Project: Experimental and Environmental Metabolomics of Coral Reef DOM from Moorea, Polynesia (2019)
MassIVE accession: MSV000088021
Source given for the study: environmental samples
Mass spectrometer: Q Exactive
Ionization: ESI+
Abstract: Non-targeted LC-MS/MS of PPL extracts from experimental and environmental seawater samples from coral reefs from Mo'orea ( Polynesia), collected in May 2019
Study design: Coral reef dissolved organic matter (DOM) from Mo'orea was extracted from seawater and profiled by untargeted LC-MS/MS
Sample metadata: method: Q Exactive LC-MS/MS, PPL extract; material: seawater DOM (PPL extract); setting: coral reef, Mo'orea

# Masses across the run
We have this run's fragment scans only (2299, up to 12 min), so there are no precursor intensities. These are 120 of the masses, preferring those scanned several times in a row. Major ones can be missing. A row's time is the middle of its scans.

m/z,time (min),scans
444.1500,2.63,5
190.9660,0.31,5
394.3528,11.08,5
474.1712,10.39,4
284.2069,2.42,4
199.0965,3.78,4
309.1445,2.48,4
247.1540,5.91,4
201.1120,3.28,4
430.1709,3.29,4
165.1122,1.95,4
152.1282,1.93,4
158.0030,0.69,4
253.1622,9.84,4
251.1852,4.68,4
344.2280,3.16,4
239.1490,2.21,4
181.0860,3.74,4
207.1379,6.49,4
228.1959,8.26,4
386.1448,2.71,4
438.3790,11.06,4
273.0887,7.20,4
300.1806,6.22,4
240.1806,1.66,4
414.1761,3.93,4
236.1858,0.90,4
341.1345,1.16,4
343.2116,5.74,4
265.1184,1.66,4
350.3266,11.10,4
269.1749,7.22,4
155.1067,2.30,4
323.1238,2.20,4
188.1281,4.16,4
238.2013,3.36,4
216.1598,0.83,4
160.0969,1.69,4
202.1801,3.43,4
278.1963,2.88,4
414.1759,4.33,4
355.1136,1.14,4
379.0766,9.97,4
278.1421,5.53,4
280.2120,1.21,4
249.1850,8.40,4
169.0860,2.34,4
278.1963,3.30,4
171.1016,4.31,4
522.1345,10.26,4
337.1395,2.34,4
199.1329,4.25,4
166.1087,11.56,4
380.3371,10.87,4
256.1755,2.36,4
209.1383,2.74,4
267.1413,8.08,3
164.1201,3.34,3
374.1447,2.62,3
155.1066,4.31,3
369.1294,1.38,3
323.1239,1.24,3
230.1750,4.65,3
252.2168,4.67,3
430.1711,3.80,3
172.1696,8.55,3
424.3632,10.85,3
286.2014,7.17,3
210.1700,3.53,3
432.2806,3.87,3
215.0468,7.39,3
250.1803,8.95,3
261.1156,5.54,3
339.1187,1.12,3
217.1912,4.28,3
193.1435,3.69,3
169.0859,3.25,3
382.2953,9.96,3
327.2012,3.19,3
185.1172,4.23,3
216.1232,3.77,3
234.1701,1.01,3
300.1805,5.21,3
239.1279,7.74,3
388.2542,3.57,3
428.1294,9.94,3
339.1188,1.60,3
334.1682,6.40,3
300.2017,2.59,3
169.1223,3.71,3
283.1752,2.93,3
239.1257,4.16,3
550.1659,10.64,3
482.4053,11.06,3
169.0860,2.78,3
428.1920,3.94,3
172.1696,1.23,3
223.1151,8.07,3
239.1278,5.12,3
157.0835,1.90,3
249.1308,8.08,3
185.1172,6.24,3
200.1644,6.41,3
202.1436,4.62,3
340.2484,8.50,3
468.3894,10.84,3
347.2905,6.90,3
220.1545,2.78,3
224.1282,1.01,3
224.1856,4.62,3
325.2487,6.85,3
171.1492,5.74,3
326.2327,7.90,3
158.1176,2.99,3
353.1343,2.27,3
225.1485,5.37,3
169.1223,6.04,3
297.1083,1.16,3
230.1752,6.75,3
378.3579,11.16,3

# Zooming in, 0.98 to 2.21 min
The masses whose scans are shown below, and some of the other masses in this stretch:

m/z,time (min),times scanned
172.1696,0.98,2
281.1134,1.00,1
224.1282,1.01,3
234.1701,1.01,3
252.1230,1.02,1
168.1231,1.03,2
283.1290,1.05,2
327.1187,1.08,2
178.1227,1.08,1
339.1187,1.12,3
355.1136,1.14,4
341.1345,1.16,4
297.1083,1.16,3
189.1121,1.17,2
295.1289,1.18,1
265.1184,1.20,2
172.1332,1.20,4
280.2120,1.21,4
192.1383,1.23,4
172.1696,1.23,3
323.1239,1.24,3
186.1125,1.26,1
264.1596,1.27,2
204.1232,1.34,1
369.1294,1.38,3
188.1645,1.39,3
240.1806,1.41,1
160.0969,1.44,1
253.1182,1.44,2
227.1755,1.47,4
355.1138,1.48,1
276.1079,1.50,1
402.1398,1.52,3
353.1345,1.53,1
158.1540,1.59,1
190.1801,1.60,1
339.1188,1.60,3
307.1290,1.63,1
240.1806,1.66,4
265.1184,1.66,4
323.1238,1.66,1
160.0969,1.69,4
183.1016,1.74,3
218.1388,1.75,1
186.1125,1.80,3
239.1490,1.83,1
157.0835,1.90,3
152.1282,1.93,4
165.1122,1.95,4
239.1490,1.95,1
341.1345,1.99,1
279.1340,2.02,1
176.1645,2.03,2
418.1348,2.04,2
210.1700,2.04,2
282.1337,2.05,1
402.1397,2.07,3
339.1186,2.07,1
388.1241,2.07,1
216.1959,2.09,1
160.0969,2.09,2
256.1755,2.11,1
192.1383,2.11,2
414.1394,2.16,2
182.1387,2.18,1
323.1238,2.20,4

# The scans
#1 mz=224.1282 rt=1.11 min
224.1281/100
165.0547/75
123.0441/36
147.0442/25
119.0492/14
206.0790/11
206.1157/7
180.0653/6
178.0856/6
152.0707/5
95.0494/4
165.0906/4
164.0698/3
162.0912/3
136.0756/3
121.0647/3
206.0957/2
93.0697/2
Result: Composition C12H18NO3+; not identified further.
Assigned peaks:
- 95.0494 C6H7O+
- 119.0492 C8H7O+
- 123.0441 C7H7O2+
- 147.0442 C9H7O2+
- 152.0707 C8H10NO2+ loss of C4H8O
- 164.0698 C9H10NO2+ loss of C3H8O
- 165.0547 C9H9O3+ loss of C3H9N
- 165.0906 C10H13O2+ loss of C2H5NO
- 178.0856 C10H12NO2+ loss of C2H6O
- 180.0653 C9H10NO3+ loss of C3H8
- 224.1281 precursor

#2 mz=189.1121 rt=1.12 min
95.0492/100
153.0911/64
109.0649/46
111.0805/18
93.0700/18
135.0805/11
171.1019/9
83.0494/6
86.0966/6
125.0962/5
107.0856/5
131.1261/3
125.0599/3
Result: Composition C9H17O4+; not identified further.
Assigned peaks:
- 83.0494 C5H7O+
- 93.0700 C7H9+
- 95.0492 C6H7O+
- 107.0856 C8H11+
- 109.0649 C7H9O+
- 111.0805 C7H11O+ loss of C2H6O3
- 125.0962 C8H13O+ loss of CH2O2 + H2O
- 135.0805 C9H11O+ loss of 3 H2O
- 153.0911 C9H13O2+ loss of 2 H2O
- 171.1019 C9H15O3+ loss of H2O

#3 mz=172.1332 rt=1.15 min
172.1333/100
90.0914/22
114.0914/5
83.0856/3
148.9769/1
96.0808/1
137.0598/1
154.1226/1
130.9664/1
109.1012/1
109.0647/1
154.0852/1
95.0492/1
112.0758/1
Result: Composition C9H18NO2+; not identified further.
Assigned peaks:
- 83.0856 C6H11+ loss of C3H7NO2
- 90.0914 C4H12NO+ loss of C5H6O
- 96.0808 C6H10N+ loss of C3H8O2
- 109.1012 C8H13+ loss of CH5NO2
- 114.0914 C6H12NO+ loss of C3H6O
- 154.1226 C9H16NO+ loss of H2O
- 172.1333 precursor

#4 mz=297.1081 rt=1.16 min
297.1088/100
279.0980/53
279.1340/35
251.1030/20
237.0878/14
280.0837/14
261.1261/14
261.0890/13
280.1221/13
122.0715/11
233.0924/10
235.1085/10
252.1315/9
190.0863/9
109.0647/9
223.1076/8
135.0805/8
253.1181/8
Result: Composition C13H17N2O6+; not identified further.
Assigned peaks:
- 109.0647 C7H9O+
- 135.0805 C9H11O+
- 190.0863 C11H12NO2+
- 223.1076 C11H15N2O3+ loss of C2H2O3
- 233.0924 C12H13N2O3+ loss of CH2O2 + H2O
- 235.1085 C12H15N2O3+ loss of CH2O3
- 237.0878 C11H13N2O4+ loss of C2H4O2
- 251.1030 C12H15N2O4+ loss of CH2O2
- 253.1181 C12H17N2O4+ loss of CO2
- 279.0980 C13H15N2O5+ loss of H2O
- 297.1088 precursor

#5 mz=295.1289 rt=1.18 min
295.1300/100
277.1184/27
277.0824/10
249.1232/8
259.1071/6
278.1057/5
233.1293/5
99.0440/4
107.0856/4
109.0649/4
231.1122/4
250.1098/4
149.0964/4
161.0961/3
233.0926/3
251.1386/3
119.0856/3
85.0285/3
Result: Composition C14H19N2O5+; not identified further.
Assigned peaks:
- 85.0285 C4H5O2+
- 99.0440 C5H7O2+
- 107.0856 C8H11+
- 109.0649 C7H9O+
- 119.0856 C9H11+
- 149.0964 C10H13O+
- 161.0961 C11H13O+
- 231.1122 C13H15N2O2+ loss of CH2O2 + H2O
- 233.0926 C12H13N2O3+ loss of C2H6O2
- 233.1293 C13H17N2O2+ loss of CH2O3
- 249.1232 C13H17N2O3+ loss of CH2O2
- 251.1386 C13H19N2O3+ loss of CO2
- 259.1071 C14H15N2O3+ loss of 2 H2O
- 277.1184 C14H17N2O4+ loss of H2O
- 295.1300 precursor

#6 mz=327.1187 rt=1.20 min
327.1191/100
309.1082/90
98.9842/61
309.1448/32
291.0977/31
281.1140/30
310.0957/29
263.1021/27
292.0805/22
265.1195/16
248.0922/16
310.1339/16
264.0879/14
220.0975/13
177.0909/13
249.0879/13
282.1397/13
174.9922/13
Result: Composition C14H19N2O7+; not identified further.
Assigned peaks:
- 177.0909 C11H13O2+
- 220.0975 C12H14NO3+
- 248.0922 C13H14NO4+ loss of CH5NO3
- 249.0879 C12H13N2O4+ loss of C2H6O3
- 263.1021 C13H15N2O4+ loss of CH2O2 + H2O
- 281.1140 C13H17N2O5+ loss of CH2O2
- 291.0977 C14H15N2O5+ loss of 2 H2O
- 309.1082 C14H17N2O6+ loss of H2O
- 327.1191 precursor

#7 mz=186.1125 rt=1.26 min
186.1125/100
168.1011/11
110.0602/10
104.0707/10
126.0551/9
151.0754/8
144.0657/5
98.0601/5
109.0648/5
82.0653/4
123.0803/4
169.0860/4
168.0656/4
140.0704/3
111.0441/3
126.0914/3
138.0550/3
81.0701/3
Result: Composition C9H16NO3+; not identified further.
Assigned peaks:
- 81.0701 C6H9+
- 82.0653 C5H8N+
- 98.0601 C5H8NO+ loss of C4H8O2
- 104.0707 C4H10NO2+ loss of C5H6O
- 109.0648 C7H9O+ loss of C2H7NO2
- 110.0602 C6H8NO+ loss of C3H8O2
- 111.0441 C6H7O2+ loss of C3H9NO
- 126.0551 C6H8NO2+ loss of C3H8O
- 126.0914 C7H12NO+ loss of C2H4O2
- 138.0550 C7H8NO2+
- 140.0704 C7H10NO2+ loss of C2H6O
- 144.0657 C6H10NO3+ loss of C3H6
- 151.0754 C9H11O2+ loss of H2O + NH3
- 168.1011 C9H14NO2+ loss of H2O
- 169.0860 C9H13O3+ loss of NH3
- 186.1125 precursor

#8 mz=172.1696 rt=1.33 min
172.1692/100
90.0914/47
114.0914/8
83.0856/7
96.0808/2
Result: Likely formula C10H21NO ([M+H]+, ion C10H22NO+).
Assigned peaks:
- 83.0856 C6H11+ loss of C4H11NO
- 90.0914 C4H12NO+ loss of C6H10
- 114.0914 C6H12NO+ loss of C4H10
- 172.1692 precursor

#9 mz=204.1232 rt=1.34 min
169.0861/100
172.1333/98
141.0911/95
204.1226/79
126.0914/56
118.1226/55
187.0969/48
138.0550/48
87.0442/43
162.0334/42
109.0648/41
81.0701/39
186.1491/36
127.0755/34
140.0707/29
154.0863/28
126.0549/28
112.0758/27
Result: Composition C9H18NO4+; not identified further.
Assigned peaks:
- 81.0701 C6H9+
- 87.0442 C4H7O2+
- 109.0648 C7H9O+
- 112.0758 C6H10NO+ loss of C3H8O3
- 118.1226 C6H16NO+ loss of C3H2O3
- 126.0549 C6H8NO2+
- 126.0914 C7H12NO+ loss of C2H6O3
- 127.0755 C7H11O2+ loss of C2H7NO2
- 138.0550 C7H8NO2+
- 140.0707 C7H10NO2+
- 141.0911 C8H13O2+ loss of CH5NO2
- 154.0863 C8H12NO2+
- 169.0861 C9H13O3+ loss of H2O + NH3
- 187.0969 C9H15O4+ loss of NH3
- 204.1226 precursor

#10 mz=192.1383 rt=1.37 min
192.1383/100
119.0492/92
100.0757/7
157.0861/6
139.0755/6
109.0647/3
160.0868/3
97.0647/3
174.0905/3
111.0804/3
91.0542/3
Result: Composition C12H18NO+; not identified further. Class: Benzene and substituted derivatives.
Assigned peaks:
- 100.0757 C5H10NO+ loss of C7H8
- 119.0492 C8H7O+ loss of C4H11N
- 192.1383 precursor

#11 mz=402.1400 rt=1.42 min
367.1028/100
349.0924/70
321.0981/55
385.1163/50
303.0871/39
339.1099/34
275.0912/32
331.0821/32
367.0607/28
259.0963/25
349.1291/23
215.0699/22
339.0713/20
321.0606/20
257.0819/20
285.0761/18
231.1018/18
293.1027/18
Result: Likely formula C17H20O10 ([M+NH4]+, ion C17H24NO10+).
Assigned peaks:
- 215.0699 C13H11O3+
- 231.1018 C14H15O3+
- 259.0963 C15H15O4+
- 275.0912 C15H15O5+
- 285.0761 C16H13O5+
- 293.1027 C15H17O6+
- 303.0871 C16H15O6+
- 321.0606 C15H13O8+
- 331.0821 C17H15O7+
- 339.0713 C15H15O9+
- 349.0924 C17H17O8+ loss of 2 H2O + NH3
- 367.1028 C17H19O9+ loss of H2O + NH3

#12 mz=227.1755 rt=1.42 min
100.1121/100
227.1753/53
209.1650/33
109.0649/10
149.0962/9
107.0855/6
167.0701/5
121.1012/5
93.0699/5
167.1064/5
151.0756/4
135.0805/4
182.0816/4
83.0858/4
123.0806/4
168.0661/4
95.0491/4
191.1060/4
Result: Tentative composition C12H23N2O2+.
Assigned peaks:
- 83.0858 C6H11+
- 93.0699 C7H9+
- 95.0491 C6H7O+
- 100.1121 C6H14N+
- 107.0855 C8H11+
- 109.0649 C7H9O+
- 135.0805 C9H11O+
- 149.0962 C10H13O+
- 167.1064 C10H15O2+ loss of C2H8N2
- 209.1650 C12H21N2O+ loss of H2O
- 227.1753 precursor

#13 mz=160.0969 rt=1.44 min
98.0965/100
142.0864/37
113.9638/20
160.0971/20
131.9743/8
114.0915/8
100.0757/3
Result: Likely formula C7H13NO3 ([M+H]+, ion C7H14NO3+).
Assigned peaks:
- 98.0965 C6H12N+ loss of CH2O3
- 114.0915 C6H12NO+ loss of CH2O2
- 142.0864 C7H12NO2+ loss of H2O
- 160.0971 precursor
Structure candidates for C7H13NO3 [M+H]+, most likely first:
- 0.10 7-amino-3-oxoheptanoic acid, NCCCCC(=O)CC(=O)O
- 0.90 not listed

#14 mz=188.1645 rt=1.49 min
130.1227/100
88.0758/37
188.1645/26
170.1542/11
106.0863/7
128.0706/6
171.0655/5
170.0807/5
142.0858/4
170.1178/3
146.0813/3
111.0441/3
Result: Likely formula C10H21NO2 ([M+H]+, ion C10H22NO2+).
Assigned peaks:
- 88.0758 C4H10NO+
- 106.0863 C4H12NO2+ loss of C6H10
- 130.1227 C7H16NO+ loss of C3H6O
- 170.1542 C10H20NO+ loss of H2O
- 188.1645 precursor

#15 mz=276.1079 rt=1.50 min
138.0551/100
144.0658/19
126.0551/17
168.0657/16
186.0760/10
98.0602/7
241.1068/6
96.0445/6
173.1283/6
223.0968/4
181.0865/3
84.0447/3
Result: Composition C11H18NO7+; not identified further. Class: Organooxygen compounds.
Assigned peaks:
- 96.0445 C5H6NO+
- 98.0602 C5H8NO+
- 126.0551 C6H8NO2+
- 138.0551 C7H8NO2+
- 144.0658 C6H10NO3+
- 168.0657 C8H10NO3+
- 186.0760 C8H12NO4+ loss of C3H6O3

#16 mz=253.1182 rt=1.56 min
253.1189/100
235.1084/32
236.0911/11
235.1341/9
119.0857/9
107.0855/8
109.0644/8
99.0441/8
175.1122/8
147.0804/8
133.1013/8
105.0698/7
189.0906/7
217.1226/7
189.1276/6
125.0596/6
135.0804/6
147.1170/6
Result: Composition C12H17N2O4+; not identified further.
Assigned peaks:
- 99.0441 C5H7O2+
- 105.0698 C8H9+
- 107.0855 C8H11+
- 109.0644 C7H9O+
- 119.0857 C9H11+
- 125.0596 C7H9O2+
- 135.0804 C9H11O+
- 147.0804 C10H11O+
- 147.1170 C11H15+
- 235.1084 C12H15N2O3+ loss of H2O
- 236.0911 C12H14NO4+ loss of NH3
- 253.1189 precursor

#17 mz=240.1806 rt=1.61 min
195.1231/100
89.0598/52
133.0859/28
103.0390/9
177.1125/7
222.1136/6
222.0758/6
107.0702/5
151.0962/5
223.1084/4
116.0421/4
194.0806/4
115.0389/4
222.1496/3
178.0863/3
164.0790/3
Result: Likely formula C10H22O5 ([M+NH4]+, ion C10H26NO5+). Class: Organooxygen compounds.
Assigned peaks:
- 89.0598 C4H9O2+
- 103.0390 C4H7O3+
- 107.0702 C4H11O3+
- 151.0962 C6H15O4+ loss of C4H11NO
- 177.1125 C8H17O4+
- 195.1231 C8H19O5+ loss of C2H7N
Structure candidates for C10H22O5 [M+NH4]+, most likely first:
- 0.43 3,6,9,12-Tetraoxatetradecan-1-ol, CCOCCOCCOCCOCCO
- 0.57 not listed

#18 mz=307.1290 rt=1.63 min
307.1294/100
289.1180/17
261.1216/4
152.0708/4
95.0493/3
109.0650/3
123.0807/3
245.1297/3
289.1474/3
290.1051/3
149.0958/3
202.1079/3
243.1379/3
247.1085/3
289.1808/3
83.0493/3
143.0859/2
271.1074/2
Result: Composition C15H19N2O5+; not identified further. This ion alone may not settle the call.
Assigned peaks:
- 83.0493 C5H7O+
- 95.0493 C6H7O+
- 109.0650 C7H9O+
- 143.0859 C11H11+
- 149.0958 C10H13O+
- 152.0708 C8H10NO2+
- 202.1079 C9H16NO4+
- 247.1085 C13H15N2O3+ loss of C2H4O2
- 271.1074 C15H15N2O3+ loss of 2 H2O
- 289.1180 C15H17N2O4+ loss of H2O
- 307.1294 precursor

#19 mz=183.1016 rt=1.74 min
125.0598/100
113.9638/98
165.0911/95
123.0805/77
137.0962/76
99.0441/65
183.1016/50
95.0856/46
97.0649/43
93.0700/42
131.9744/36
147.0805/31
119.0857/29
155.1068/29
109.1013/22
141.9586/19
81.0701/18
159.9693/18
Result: Composition C10H15O3+; not identified further. Possibly formed in the source.
Assigned peaks:
- 81.0701 C6H9+
- 93.0700 C7H9+ loss of C3H6O3
- 95.0856 C7H11+ loss of C3H4O3
- 97.0649 C6H9O+ loss of C4H6O2
- 99.0441 C5H7O2+ loss of C5H8O
- 109.1013 C8H13+ loss of C2H2O3
- 119.0857 C9H11+ loss of CH2O2 + H2O
- 125.0598 C7H9O2+ loss of C3H6O
- 137.0962 C9H13O+ loss of CH2O2
- 147.0805 C10H11O+ loss of 2 H2O
- 155.1068 C9H15O2+ loss of CO
- 165.0911 C10H13O2+ loss of H2O
- 183.1016 precursor

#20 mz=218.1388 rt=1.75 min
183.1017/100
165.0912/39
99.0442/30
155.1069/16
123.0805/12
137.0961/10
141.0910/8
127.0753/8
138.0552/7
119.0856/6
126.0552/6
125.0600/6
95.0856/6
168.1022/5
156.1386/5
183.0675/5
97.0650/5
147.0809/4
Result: Composition C10H20NO4+; not identified further.
Assigned peaks:
- 95.0856 C7H11+
- 97.0650 C6H9O+
- 99.0442 C5H7O2+
- 119.0856 C9H11+
- 125.0600 C7H9O2+
- 127.0753 C7H11O2+ loss of C3H9NO2
- 137.0961 C9H13O+
- 141.0910 C8H13O2+ loss of C2H7NO2
- 147.0809 C10H11O+
- 155.1069 C9H15O2+ loss of CH5NO2
- 156.1386 C9H18NO+ loss of CH2O3
- 165.0912 C10H13O2+ loss of 2 H2O + NH3
- 168.1022 C9H14NO2+
- 183.1017 C10H15O3+ loss of H2O + NH3

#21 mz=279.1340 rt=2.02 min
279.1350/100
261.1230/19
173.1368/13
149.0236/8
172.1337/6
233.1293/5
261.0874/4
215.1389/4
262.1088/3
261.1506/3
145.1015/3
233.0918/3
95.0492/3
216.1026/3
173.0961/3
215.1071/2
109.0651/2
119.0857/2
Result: Composition C14H19N2O4+; not identified further.
Assigned peaks:
- 95.0492 C6H7O+
- 109.0651 C7H9O+
- 119.0857 C9H11+
- 145.1015 C11H13+
- 149.0236 C8H5O3+
- 173.0961 C12H13O+
- 216.1026 C13H14NO2+ loss of CH5NO2
- 233.0918 C12H13N2O3+ loss of C2H6O
- 233.1293 C13H17N2O2+ loss of CH2O2
- 261.1230 C14H17N2O3+ loss of H2O
- 279.1350 precursor

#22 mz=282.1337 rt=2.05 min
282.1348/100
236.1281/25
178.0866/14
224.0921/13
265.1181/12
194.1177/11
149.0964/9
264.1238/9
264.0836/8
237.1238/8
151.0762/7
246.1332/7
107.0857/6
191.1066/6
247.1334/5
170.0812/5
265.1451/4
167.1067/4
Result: Likely formula C14H19NO5 ([M+H]+, ion C14H20NO5+).
Assigned peaks:
- 107.0857 C8H11+
- 149.0964 C10H13O+
- 151.0762 C9H11O2+
- 167.1067 C10H15O2+
- 170.0812 C8H12NO3+
- 178.0866 C10H12NO2+
- 191.1066 C12H15O2+ loss of C2H5NO3
- 194.1177 C11H16NO2+ loss of C3H4O3
- 224.0921 C11H14NO4+ loss of C3H6O
- 236.1281 C13H18NO3+ loss of CH2O2
- 264.1238 C14H18NO4+ loss of H2O
- 282.1348 precursor
Structure candidates for C14H19NO5 [M+H]+, most likely first:
- 0.22 CC(=O)C=CC=C(C)C1CNC(C(=O)O)C1CC(=O)O (in silico)
- 0.78 not listed

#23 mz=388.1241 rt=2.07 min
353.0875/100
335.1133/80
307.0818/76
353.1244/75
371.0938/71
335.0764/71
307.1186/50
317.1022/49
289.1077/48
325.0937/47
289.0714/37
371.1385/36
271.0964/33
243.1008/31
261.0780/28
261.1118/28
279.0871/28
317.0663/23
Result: Likely formula C16H18O10 ([M+NH4]+, ion C16H22NO10+).
Assigned peaks:
- 243.1008 C15H15O3+
- 261.1118 C15H17O4+
- 279.0871 C14H15O6+
- 289.0714 C15H13O6+
- 307.0818 C15H15O7+
- 317.0663 C16H13O7+
- 335.0764 C16H15O8+ loss of 2 H2O + NH3
- 353.0875 C16H17O9+ loss of H2O + NH3

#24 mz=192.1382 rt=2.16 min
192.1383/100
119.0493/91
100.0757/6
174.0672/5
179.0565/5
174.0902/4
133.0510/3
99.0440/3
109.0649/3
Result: Composition C12H18NO+; not identified further.
Assigned peaks:
- 100.0757 C5H10NO+ loss of C7H8
- 119.0493 C8H7O+ loss of C4H11N
- 192.1383 precursor

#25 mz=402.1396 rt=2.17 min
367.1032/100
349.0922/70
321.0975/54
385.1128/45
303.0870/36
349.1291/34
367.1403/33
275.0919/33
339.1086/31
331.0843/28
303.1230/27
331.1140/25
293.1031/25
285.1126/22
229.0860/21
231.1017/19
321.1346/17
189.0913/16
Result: Likely formula C17H20O10 ([M+NH4]+, ion C17H24NO10+).
Assigned peaks:
- 189.0913 C12H13O2+
- 229.0860 C14H13O3+
- 231.1017 C14H15O3+
- 275.0919 C15H15O5+
- 303.0870 C16H15O6+
- 321.0975 C16H17O7+
- 349.0922 C17H17O8+ loss of 2 H2O + NH3
- 367.1032 C17H19O9+ loss of H2O + NH3
- 385.1128 C17H21O10+ loss of NH3

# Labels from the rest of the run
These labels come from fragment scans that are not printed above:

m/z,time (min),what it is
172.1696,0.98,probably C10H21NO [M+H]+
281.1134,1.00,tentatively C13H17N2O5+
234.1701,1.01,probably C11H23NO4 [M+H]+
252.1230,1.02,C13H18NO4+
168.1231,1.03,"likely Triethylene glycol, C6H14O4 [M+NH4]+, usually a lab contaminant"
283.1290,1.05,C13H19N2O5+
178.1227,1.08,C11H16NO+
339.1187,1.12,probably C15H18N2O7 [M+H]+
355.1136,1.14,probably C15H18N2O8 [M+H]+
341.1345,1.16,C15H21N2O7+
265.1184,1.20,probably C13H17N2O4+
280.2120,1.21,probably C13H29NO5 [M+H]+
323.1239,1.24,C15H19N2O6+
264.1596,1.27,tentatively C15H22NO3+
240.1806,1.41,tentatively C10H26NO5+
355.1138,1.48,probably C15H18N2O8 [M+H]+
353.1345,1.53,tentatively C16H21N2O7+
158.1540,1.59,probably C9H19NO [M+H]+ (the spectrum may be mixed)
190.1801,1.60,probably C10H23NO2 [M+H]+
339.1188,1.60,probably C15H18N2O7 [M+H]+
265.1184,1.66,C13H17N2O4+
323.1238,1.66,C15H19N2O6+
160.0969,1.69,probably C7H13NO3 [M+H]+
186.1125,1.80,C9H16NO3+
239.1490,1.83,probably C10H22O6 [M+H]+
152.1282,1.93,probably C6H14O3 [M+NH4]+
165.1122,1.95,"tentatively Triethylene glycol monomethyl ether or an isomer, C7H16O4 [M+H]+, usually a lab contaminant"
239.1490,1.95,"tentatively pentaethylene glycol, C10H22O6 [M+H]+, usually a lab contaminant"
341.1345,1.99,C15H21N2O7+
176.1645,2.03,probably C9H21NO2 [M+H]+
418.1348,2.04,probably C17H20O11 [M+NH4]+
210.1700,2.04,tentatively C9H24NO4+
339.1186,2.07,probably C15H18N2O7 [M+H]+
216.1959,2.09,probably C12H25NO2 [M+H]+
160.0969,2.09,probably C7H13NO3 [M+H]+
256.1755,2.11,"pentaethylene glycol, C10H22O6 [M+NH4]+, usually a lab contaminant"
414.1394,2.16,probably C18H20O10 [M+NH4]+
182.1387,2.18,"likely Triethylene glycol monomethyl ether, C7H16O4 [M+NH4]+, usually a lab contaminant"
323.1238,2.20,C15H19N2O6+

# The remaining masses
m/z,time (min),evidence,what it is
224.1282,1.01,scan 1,C12H18NO3+
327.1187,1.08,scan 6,C14H19N2O7+
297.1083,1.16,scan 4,C13H17N2O6+
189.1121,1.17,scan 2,C9H17O4+
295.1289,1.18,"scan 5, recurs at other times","C14H19N2O5+ (perhaps background, or a peak's tail)"
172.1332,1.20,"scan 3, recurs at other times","C9H18NO2+ (perhaps background, or a peak's tail)"
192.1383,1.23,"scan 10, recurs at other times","C12H18NO+ (perhaps background, or a peak's tail)"
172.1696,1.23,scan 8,probably C10H21NO [M+H]+
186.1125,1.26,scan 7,C9H16NO3+
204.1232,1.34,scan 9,C9H18NO4+
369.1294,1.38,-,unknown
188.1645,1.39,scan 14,probably C10H21NO2 [M+H]+
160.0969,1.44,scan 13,probably C7H13NO3 [M+H]+
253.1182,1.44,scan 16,C12H17N2O4+
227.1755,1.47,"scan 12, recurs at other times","tentatively C12H23N2O2+ (perhaps background, or a peak's tail)"
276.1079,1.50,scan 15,C11H18NO7+
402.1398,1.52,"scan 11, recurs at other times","probably C17H20O10 [M+NH4]+ (perhaps background, or a peak's tail)"
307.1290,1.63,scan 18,probably C15H19N2O5+
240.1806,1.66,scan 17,probably C10H22O5 [M+NH4]+
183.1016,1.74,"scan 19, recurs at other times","C10H15O3+ (perhaps background, or a peak's tail)"
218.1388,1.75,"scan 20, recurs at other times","C10H20NO4+ (perhaps background, or a peak's tail)"
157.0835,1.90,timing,probably [M+Na]+ of the molecule that gives 152.1282 (C6H14O3)
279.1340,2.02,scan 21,C14H19N2O4+
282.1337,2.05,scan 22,probably C14H19NO5 [M+H]+
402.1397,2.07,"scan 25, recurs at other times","probably C17H20O10 [M+NH4]+ (perhaps background, or a peak's tail)"
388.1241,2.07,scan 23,probably C16H18O10 [M+NH4]+
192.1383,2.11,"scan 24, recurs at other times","C12H18NO+ (perhaps background, or a peak's tail)"

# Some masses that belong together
- At 1.93 min, 2 masses probably come from one molecule, C6H14O3: 152.1282 [M+NH4]+ and 157.0835 [M+Na]+.